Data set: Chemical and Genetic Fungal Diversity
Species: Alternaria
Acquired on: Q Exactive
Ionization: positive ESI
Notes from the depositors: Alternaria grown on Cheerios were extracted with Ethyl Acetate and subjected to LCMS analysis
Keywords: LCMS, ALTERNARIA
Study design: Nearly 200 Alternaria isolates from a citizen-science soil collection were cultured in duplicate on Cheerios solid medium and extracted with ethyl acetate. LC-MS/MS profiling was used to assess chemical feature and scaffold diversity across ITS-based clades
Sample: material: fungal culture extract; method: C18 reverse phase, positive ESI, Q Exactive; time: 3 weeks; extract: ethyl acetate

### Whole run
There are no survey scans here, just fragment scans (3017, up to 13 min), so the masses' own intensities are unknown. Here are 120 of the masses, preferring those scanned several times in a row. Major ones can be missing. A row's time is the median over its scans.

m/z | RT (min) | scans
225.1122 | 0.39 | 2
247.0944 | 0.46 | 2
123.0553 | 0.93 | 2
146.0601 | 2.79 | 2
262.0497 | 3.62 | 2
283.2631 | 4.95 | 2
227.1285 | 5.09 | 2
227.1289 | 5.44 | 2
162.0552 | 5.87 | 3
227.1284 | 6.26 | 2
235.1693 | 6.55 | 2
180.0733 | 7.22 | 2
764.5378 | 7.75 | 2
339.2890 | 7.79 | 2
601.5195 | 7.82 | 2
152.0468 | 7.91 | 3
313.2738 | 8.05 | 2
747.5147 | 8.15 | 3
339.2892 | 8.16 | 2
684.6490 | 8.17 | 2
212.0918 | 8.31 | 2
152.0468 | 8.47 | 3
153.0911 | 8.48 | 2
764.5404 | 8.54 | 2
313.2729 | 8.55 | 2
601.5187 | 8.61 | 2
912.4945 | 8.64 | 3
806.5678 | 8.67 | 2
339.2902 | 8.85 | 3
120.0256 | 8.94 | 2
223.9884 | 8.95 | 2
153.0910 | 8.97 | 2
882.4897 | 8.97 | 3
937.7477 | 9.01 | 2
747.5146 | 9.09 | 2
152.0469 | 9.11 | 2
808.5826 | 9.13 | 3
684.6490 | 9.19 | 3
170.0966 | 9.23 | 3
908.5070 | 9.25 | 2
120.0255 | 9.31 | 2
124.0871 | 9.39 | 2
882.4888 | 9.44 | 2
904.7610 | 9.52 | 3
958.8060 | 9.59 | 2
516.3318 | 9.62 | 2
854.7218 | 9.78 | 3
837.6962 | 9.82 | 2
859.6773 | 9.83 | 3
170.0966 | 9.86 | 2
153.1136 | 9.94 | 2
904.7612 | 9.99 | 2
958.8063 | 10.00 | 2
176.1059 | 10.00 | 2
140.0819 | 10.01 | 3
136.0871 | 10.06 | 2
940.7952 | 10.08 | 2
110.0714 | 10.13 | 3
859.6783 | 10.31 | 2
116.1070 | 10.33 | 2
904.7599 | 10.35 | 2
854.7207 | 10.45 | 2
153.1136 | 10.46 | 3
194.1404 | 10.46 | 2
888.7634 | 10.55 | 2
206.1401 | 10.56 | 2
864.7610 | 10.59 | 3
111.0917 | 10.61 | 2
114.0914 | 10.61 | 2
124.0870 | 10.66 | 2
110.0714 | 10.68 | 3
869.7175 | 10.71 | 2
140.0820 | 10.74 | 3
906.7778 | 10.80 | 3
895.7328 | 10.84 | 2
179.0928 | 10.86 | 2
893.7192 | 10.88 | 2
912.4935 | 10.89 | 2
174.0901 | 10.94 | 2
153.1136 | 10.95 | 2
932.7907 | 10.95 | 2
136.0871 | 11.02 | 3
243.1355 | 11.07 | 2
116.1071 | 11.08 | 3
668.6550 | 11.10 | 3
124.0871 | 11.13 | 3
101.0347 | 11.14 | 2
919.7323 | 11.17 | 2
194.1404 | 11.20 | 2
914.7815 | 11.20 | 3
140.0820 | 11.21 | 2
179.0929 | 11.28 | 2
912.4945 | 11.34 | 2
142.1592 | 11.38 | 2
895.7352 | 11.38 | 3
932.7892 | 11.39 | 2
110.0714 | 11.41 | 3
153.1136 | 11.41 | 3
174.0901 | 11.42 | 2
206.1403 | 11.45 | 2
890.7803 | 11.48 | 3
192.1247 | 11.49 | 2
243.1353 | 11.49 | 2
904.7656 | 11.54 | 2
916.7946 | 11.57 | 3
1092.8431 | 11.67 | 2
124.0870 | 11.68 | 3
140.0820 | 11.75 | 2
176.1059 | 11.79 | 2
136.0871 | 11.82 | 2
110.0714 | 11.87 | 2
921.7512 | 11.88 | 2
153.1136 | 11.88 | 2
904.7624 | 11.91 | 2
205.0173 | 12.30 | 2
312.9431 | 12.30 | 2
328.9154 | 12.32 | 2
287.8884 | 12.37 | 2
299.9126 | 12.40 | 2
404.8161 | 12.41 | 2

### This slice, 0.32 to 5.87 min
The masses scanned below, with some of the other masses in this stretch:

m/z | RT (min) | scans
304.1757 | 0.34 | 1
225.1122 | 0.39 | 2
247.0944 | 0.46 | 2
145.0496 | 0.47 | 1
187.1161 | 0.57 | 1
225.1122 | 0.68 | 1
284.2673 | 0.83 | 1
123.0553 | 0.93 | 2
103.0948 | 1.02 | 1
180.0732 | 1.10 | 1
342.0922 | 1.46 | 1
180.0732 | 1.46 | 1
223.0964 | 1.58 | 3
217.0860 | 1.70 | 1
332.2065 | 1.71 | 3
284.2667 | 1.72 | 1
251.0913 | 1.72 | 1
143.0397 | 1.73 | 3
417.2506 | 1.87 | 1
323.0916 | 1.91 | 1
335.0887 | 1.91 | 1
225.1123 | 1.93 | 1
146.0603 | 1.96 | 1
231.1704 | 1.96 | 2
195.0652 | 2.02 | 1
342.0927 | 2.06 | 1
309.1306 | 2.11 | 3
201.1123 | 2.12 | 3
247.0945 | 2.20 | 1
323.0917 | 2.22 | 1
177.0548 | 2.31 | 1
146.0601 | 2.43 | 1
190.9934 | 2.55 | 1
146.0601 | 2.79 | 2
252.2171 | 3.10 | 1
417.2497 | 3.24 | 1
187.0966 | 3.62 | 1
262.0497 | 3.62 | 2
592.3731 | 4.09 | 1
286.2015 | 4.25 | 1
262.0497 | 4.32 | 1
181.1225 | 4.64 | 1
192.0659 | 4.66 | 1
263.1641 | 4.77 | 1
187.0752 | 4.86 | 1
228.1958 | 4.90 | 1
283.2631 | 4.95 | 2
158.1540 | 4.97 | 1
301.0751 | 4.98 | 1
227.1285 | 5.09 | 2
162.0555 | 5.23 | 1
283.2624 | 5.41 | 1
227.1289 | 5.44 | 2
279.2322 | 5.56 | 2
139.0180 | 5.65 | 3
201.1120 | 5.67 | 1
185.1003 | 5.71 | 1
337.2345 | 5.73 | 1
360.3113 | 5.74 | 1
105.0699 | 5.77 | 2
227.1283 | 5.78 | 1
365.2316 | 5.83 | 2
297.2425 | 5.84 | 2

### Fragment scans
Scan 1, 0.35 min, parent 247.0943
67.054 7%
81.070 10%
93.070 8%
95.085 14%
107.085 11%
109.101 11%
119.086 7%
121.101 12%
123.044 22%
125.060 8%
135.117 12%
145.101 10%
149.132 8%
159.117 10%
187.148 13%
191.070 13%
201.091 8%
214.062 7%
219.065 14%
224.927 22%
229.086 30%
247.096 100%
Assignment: C12H16NaO4+; most likely C12H16O4 as [M+Na]+. No structure assigned. This ion alone may not settle the call. Confidence 0.72.
Peak formulas, by exact mass:
67.054 = C5H7+
81.070 = C6H9+
93.070 = C7H9+
95.085 = C7H11+
107.085 = C8H11+
109.101 = C8H13+
119.086 = C9H11+
121.101 = C9H13+
123.044 = C7H7O2+
125.060 = C7H9O2+
135.117 = C10H15+
145.101 = C11H13+
191.070 = C11H11O3+
247.096 = C12H16NaO4+ precursor

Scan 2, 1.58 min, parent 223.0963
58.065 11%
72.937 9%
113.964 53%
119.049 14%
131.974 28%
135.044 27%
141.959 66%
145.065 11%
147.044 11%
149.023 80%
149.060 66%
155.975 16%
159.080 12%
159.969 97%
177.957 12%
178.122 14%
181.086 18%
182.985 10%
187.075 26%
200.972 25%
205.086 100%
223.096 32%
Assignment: C12H15O4+; most likely C12H14O4 as [M+H]+. No structure assigned. Confidence 0.98.
Peak formulas, by exact mass:
119.049 = C8H7O+
135.044 = C8H7O2+ (C4H8O2 lost)
145.065 = C10H9O+ (C2H6O3 lost)
147.044 = C9H7O2+ (C3H8O2 lost)
149.023 = C8H5O3+ (C4H10O lost)
149.060 = C9H9O2+ (C3H6O2 lost)
159.080 = C11H11O+ (CH2O2 + H2O lost)
181.086 = C10H13O3+ (C2H2O lost)
187.075 = C12H11O2+ (2 H2O lost)
205.086 = C12H13O3+ (H2O lost)
223.096 = C12H15O4+ precursor

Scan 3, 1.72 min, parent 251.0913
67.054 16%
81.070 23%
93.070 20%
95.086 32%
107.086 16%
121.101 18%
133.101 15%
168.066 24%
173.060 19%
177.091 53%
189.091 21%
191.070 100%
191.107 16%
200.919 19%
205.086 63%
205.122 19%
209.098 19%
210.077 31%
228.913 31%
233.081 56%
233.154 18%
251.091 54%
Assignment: Composition C13H15O5+; not identified further. Confidence 0.99.
Peak formulas, by exact mass:
67.054 = C5H7+
81.070 = C6H9+
93.070 = C7H9+
95.086 = C7H11+
107.086 = C8H11+
121.101 = C9H13+
133.101 = C10H13+
173.060 = C11H9O2+ (C2H6O3 lost)
177.091 = C11H13O2+ (C2H2O3 lost)
189.091 = C12H13O2+ (CH2O3 lost)
191.070 = C11H11O3+ (C2H4O2 lost)
205.086 = C12H13O3+ (CH2O2 lost)
233.081 = C13H13O4+ (H2O lost)
251.091 = C13H15O5+ precursor
Possible structures for C13H14O5 [M+H]+ (probability):
Citrinin, CC1=C2C(=COC(C)C2C)C(O)=C(C(=O)O)C1=O (0.10)
something else (0.90)

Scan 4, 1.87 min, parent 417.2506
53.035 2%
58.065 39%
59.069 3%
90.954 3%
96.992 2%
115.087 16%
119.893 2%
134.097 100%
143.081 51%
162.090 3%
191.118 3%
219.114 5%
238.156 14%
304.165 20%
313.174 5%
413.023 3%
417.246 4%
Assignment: C22H33N4O4+; most likely C22H32N4O4 as [M+H]+. No structure assigned. Confidence 0.96. Class: Carboxylic acids and derivatives.
Peak formulas, by exact mass:
58.065 = C3H8N+
115.087 = C5H11N2O+
134.097 = C9H12N+
143.081 = C6H11N2O2+
219.114 = C12H15N2O2+
238.156 = C12H20N3O2+
304.165 = C16H22N3O3+
417.246 = C22H33N4O4+ precursor
Possible structures for C22H32N4O4 [M+H]+ (probability):
CC(C)CC1NC(=O)C(Cc2ccccc2)N(C)C(=O)CNC(=O)C(C)N(C)C1=O (in silico) (0.07)
CC(C)CC1N=C(O)C(C)N(C)C(=O)CN=C(O)C(Cc2ccccc2)N(C)C1=O (0.05)
CC(C)CC1NC(=O)C(C)(C)NC(=O)CNC(=O)C(Cc2ccccc2)N(C)C1=O (in silico) (0.03)
something else (0.85)

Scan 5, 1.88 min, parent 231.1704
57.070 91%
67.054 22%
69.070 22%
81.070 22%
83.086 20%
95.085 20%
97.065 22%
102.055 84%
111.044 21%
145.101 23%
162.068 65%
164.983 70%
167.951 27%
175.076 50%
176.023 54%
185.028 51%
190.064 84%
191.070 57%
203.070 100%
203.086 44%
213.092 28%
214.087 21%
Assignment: Tentative composition C11H23N2O3+. A better scan would help confirm this.

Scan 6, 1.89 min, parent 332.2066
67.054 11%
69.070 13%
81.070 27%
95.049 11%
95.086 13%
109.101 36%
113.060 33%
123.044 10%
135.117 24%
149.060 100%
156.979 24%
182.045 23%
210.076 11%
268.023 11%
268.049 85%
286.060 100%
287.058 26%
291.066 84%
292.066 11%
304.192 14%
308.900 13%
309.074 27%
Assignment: Tentative composition C16H30NO6+. A better scan would help confirm this.

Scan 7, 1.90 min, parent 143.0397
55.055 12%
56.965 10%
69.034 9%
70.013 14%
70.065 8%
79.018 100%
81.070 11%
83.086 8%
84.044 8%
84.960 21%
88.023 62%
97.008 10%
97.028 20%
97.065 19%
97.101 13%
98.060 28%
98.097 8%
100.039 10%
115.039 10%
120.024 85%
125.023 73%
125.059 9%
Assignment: Small ions: 98.060 C5H8NO+, 97.065 C6H9O+, 84.044 C4H6NO+, 81.070 C6H9+, 70.065 C4H8N+, 69.034 C4H5O+. Formula: undetermined. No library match.

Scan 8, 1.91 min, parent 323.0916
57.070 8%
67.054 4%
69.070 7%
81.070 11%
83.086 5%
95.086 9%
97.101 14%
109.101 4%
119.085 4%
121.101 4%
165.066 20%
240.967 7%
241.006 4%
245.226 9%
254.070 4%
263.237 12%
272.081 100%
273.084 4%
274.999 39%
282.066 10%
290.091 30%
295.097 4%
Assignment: Small ions: 97.101 C7H13+, 95.086 C7H11+, 81.070 C6H9+, 69.070 C5H9+, 57.070 C4H9+. Formula: undetermined. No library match.

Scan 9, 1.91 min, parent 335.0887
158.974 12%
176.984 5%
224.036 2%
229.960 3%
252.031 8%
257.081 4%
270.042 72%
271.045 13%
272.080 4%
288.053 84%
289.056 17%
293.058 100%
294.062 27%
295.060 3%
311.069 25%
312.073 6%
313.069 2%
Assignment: Probably not a sample metabolite as such: calcium adduct ion, CaC11H21NO8+. Confidence 0.54.

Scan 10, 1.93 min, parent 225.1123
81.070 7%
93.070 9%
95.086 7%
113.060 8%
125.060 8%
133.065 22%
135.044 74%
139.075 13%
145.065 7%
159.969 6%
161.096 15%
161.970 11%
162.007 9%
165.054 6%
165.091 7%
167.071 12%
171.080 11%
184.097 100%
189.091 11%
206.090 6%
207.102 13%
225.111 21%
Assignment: C12H17O4+; most likely C12H16O4 as [M+H]+. No structure assigned. Confidence 0.94.
Peak formulas, by exact mass:
81.070 = C6H9+
93.070 = C7H9+
95.086 = C7H11+
113.060 = C6H9O2+
125.060 = C7H9O2+
133.065 = C9H9O+ (C3H8O3 lost)
135.044 = C8H7O2+ (C4H10O2 lost)
139.075 = C8H11O2+ (C4H6O2 lost)
145.065 = C10H9O+
161.096 = C11H13O+ (CH2O2 + H2O lost)
165.054 = C9H9O3+ (C3H8O lost)
165.091 = C10H13O2+ (C2H4O2 lost)
167.071 = C9H11O3+ (C3H6O lost)
171.080 = C12H11O+ (3 H2O lost)
189.091 = C12H13O2+ (2 H2O lost)
207.102 = C12H15O3+ (H2O lost)
225.111 = C12H17O4+ precursor
Possible structures for C12H16O4 [M+H]+ (probability):
1-(1,3-Dihydro-4-hydroxy-1-isobenzofuran, CC(O)C(O)CC1OCc2c(O)cccc21 (0.06)
Vaccinol L, CC(O)C(O)CCc1cccc(O)c1C=O (0.05)
something else (0.89)

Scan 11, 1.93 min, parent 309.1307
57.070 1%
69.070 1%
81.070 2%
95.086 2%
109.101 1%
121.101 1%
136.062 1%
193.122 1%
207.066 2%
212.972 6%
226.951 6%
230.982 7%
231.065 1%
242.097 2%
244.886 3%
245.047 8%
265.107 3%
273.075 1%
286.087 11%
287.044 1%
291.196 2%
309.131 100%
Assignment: Composition C14H22NaO6+; not identified further. A better scan would help confirm this.

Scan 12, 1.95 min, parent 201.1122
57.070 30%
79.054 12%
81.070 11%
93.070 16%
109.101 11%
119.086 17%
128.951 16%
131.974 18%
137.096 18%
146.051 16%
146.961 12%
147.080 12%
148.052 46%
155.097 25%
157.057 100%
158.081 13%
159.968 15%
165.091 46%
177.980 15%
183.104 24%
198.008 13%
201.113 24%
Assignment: C10H17O4+; most likely C10H16O4 as [M+H]+. No structure assigned.

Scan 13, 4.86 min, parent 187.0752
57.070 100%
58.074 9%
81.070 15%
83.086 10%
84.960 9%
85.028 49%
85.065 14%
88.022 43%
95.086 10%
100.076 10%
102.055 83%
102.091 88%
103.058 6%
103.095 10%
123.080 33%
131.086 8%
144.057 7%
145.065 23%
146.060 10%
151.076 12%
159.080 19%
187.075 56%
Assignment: Tentative composition C12H11O2+.

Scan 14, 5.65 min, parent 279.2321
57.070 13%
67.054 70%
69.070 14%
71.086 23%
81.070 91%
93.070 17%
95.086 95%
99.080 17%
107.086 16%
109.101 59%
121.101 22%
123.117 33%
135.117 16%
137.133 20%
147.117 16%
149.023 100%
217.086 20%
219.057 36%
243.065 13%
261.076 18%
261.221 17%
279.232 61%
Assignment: Composition C18H31O2+; not identified further. Confidence 1.00.
Peak formulas, by exact mass:
57.070 = C4H9+
67.054 = C5H7+
69.070 = C5H9+
71.086 = C5H11+
81.070 = C6H9+
93.070 = C7H9+
95.086 = C7H11+
99.080 = C6H11O+
107.086 = C8H11+
109.101 = C8H13+
121.101 = C9H13+
123.117 = C9H15+
135.117 = C10H15+
137.133 = C10H17+
147.117 = C11H15+
261.221 = C18H29O+ (H2O lost)
279.232 = C18H31O2+ precursor

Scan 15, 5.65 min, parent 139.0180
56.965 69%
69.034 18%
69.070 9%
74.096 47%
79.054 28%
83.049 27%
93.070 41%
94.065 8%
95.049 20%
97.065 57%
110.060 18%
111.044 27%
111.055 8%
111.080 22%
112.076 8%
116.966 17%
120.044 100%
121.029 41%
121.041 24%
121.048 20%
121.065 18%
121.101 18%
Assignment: Probably not a sample metabolite as such: calcium adduct ion, CaC4H7N2O+. A better scan would help confirm this. Confidence 0.77.

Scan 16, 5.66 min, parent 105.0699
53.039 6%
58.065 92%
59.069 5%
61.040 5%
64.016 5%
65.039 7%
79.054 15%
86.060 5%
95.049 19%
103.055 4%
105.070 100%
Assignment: Composition C8H9+; not identified further.

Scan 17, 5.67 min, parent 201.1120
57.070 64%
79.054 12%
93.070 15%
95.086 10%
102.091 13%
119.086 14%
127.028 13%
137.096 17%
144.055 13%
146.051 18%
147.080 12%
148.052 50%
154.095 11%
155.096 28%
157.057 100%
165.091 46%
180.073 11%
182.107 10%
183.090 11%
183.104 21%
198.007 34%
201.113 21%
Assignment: C10H17O4+; most likely C10H16O4 as [M+H]+. No structure assigned.

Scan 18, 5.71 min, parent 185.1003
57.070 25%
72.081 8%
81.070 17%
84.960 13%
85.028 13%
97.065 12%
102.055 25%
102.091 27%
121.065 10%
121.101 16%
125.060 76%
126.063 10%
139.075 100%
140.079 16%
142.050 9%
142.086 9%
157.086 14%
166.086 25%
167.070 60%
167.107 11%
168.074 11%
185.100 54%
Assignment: C9H14NO3+; most likely C9H13NO3 as [M+H]+. No structure assigned. The selected precursor is its M+1 isotope peak. Confidence 0.86.

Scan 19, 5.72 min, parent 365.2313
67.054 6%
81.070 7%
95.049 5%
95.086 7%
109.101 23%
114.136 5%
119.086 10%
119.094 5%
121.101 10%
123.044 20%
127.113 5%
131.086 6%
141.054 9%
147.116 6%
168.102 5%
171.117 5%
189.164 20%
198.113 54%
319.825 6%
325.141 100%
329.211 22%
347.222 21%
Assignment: C21H33O5+; most likely C21H32O5 as [M+H]+. No structure assigned. Much of the strong signal is not assigned to this ion.

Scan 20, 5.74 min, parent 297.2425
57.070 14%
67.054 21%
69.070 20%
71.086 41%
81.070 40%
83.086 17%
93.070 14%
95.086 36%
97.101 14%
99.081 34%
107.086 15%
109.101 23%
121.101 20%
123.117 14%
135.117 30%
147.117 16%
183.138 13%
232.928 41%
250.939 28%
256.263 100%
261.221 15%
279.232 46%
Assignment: Composition C18H33O3+; not identified further. Confidence 1.00.
Peak formulas, by exact mass:
57.070 = C4H9+
67.054 = C5H7+
69.070 = C5H9+
71.086 = C5H11+
81.070 = C6H9+
83.086 = C6H11+
93.070 = C7H9+
95.086 = C7H11+
97.101 = C7H13+
99.081 = C6H11O+
107.086 = C8H11+
109.101 = C8H13+
121.101 = C9H13+
123.117 = C9H15+
135.117 = C10H15+
147.117 = C11H15+
183.138 = C11H19O2+
261.221 = C18H29O+ (2 H2O lost)
279.232 = C18H31O2+ (H2O lost)

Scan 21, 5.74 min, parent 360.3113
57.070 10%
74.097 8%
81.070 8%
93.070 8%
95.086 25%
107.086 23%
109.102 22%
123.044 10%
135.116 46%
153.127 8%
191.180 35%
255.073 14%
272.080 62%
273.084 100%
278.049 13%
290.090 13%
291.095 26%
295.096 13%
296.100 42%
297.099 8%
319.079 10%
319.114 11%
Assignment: Small ions: 135.116 C10H15+, 123.044 C7H7O2+, 109.102 C8H13+, 107.086 C8H11+, 95.086 C7H11+, 93.070 C7H9+, 81.070 C6H9+, 74.097 C4H12N+, 57.070 C4H9+. Formula: undetermined. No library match.

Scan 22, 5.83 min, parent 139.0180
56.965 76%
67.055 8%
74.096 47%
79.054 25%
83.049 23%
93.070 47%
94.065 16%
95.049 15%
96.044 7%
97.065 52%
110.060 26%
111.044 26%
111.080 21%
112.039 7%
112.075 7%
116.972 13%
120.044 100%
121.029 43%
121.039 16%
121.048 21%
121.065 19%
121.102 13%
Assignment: Probably not a sample metabolite as such: calcium adduct ion, CaC4H7N2O+. A better scan would help confirm this. Confidence 0.77.

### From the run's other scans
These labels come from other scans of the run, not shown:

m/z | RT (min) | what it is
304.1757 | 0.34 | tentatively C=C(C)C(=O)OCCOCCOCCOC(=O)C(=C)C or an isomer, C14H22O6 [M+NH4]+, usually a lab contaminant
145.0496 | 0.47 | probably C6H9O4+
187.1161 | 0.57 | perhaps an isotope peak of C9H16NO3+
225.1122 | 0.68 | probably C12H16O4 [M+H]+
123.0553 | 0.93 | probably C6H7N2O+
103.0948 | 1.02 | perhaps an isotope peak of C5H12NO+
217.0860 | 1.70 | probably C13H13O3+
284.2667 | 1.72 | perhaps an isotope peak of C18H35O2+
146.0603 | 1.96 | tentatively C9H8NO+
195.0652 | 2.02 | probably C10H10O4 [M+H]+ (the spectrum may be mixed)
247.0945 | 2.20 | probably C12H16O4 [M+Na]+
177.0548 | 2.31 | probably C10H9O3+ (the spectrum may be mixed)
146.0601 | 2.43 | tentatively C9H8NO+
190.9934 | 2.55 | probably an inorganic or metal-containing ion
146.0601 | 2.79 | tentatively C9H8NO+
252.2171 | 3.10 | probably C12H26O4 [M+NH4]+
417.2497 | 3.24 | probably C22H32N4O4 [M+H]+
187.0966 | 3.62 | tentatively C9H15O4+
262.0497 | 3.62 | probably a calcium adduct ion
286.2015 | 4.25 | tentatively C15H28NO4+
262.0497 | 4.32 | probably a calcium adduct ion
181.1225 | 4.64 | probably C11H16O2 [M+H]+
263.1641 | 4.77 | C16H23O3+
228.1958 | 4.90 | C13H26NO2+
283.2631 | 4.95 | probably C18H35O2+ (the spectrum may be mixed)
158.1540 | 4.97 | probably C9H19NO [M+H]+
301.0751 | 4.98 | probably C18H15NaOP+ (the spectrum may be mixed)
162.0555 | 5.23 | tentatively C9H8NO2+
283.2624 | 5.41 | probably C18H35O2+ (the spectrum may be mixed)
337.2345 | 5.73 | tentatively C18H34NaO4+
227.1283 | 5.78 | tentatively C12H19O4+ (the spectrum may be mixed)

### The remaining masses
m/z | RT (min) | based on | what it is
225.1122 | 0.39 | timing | probably [M+H]+ of the molecule that gives 247.0944 (C12H16O4)
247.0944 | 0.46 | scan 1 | probably C12H16O4 [M+Na]+
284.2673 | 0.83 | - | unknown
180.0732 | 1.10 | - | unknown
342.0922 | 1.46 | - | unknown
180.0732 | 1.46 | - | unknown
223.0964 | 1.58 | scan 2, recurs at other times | probably C12H14O4 [M+H]+ (perhaps background, or a peak's tail)
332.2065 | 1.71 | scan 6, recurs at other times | tentatively C16H30NO6+ (perhaps background, or a peak's tail)
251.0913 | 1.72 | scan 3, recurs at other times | C13H15O5+ (perhaps background, or a peak's tail)
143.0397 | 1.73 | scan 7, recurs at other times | unknown (perhaps background, or a peak's tail)
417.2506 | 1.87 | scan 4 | probably C22H32N4O4 [M+H]+
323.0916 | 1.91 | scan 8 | unknown
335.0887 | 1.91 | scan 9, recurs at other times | probably a calcium adduct ion (perhaps background, or a peak's tail)
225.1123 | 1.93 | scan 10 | probably C12H16O4 [M+H]+
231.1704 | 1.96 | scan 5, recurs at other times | tentatively C11H23N2O3+ (perhaps background, or a peak's tail)
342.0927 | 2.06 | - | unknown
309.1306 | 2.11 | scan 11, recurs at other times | probably C14H22NaO6+ (perhaps background, or a peak's tail)
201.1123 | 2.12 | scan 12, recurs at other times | probably C10H16O4 [M+H]+ (perhaps background, or a peak's tail)
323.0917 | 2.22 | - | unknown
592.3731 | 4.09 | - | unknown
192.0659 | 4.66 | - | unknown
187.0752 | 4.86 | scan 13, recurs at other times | tentatively C12H11O2+ (perhaps background, or a peak's tail)
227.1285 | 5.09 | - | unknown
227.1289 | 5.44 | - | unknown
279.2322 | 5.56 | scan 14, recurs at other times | C18H31O2+ (perhaps background, or a peak's tail)
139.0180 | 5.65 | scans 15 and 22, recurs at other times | probably a calcium adduct ion (perhaps background, or a peak's tail)
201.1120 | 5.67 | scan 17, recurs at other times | probably C10H16O4 [M+H]+ (perhaps background, or a peak's tail)
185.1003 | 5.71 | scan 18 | perhaps an isotope peak of C9H14NO3+
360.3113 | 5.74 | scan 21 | unknown
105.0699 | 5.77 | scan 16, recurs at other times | probably C8H9+ (perhaps background, or a peak's tail)
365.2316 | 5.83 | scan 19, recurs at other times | probably C21H32O5 [M+H]+ (the spectrum may be mixed) (perhaps background, or a peak's tail)
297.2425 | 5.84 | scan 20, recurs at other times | C18H33O3+ (perhaps background, or a peak's tail)

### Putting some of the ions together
- At 0.46 min, 2 masses probably come from one molecule, C12H16O4: 247.0944 [M+Na]+ and 225.1122 [M+H]+.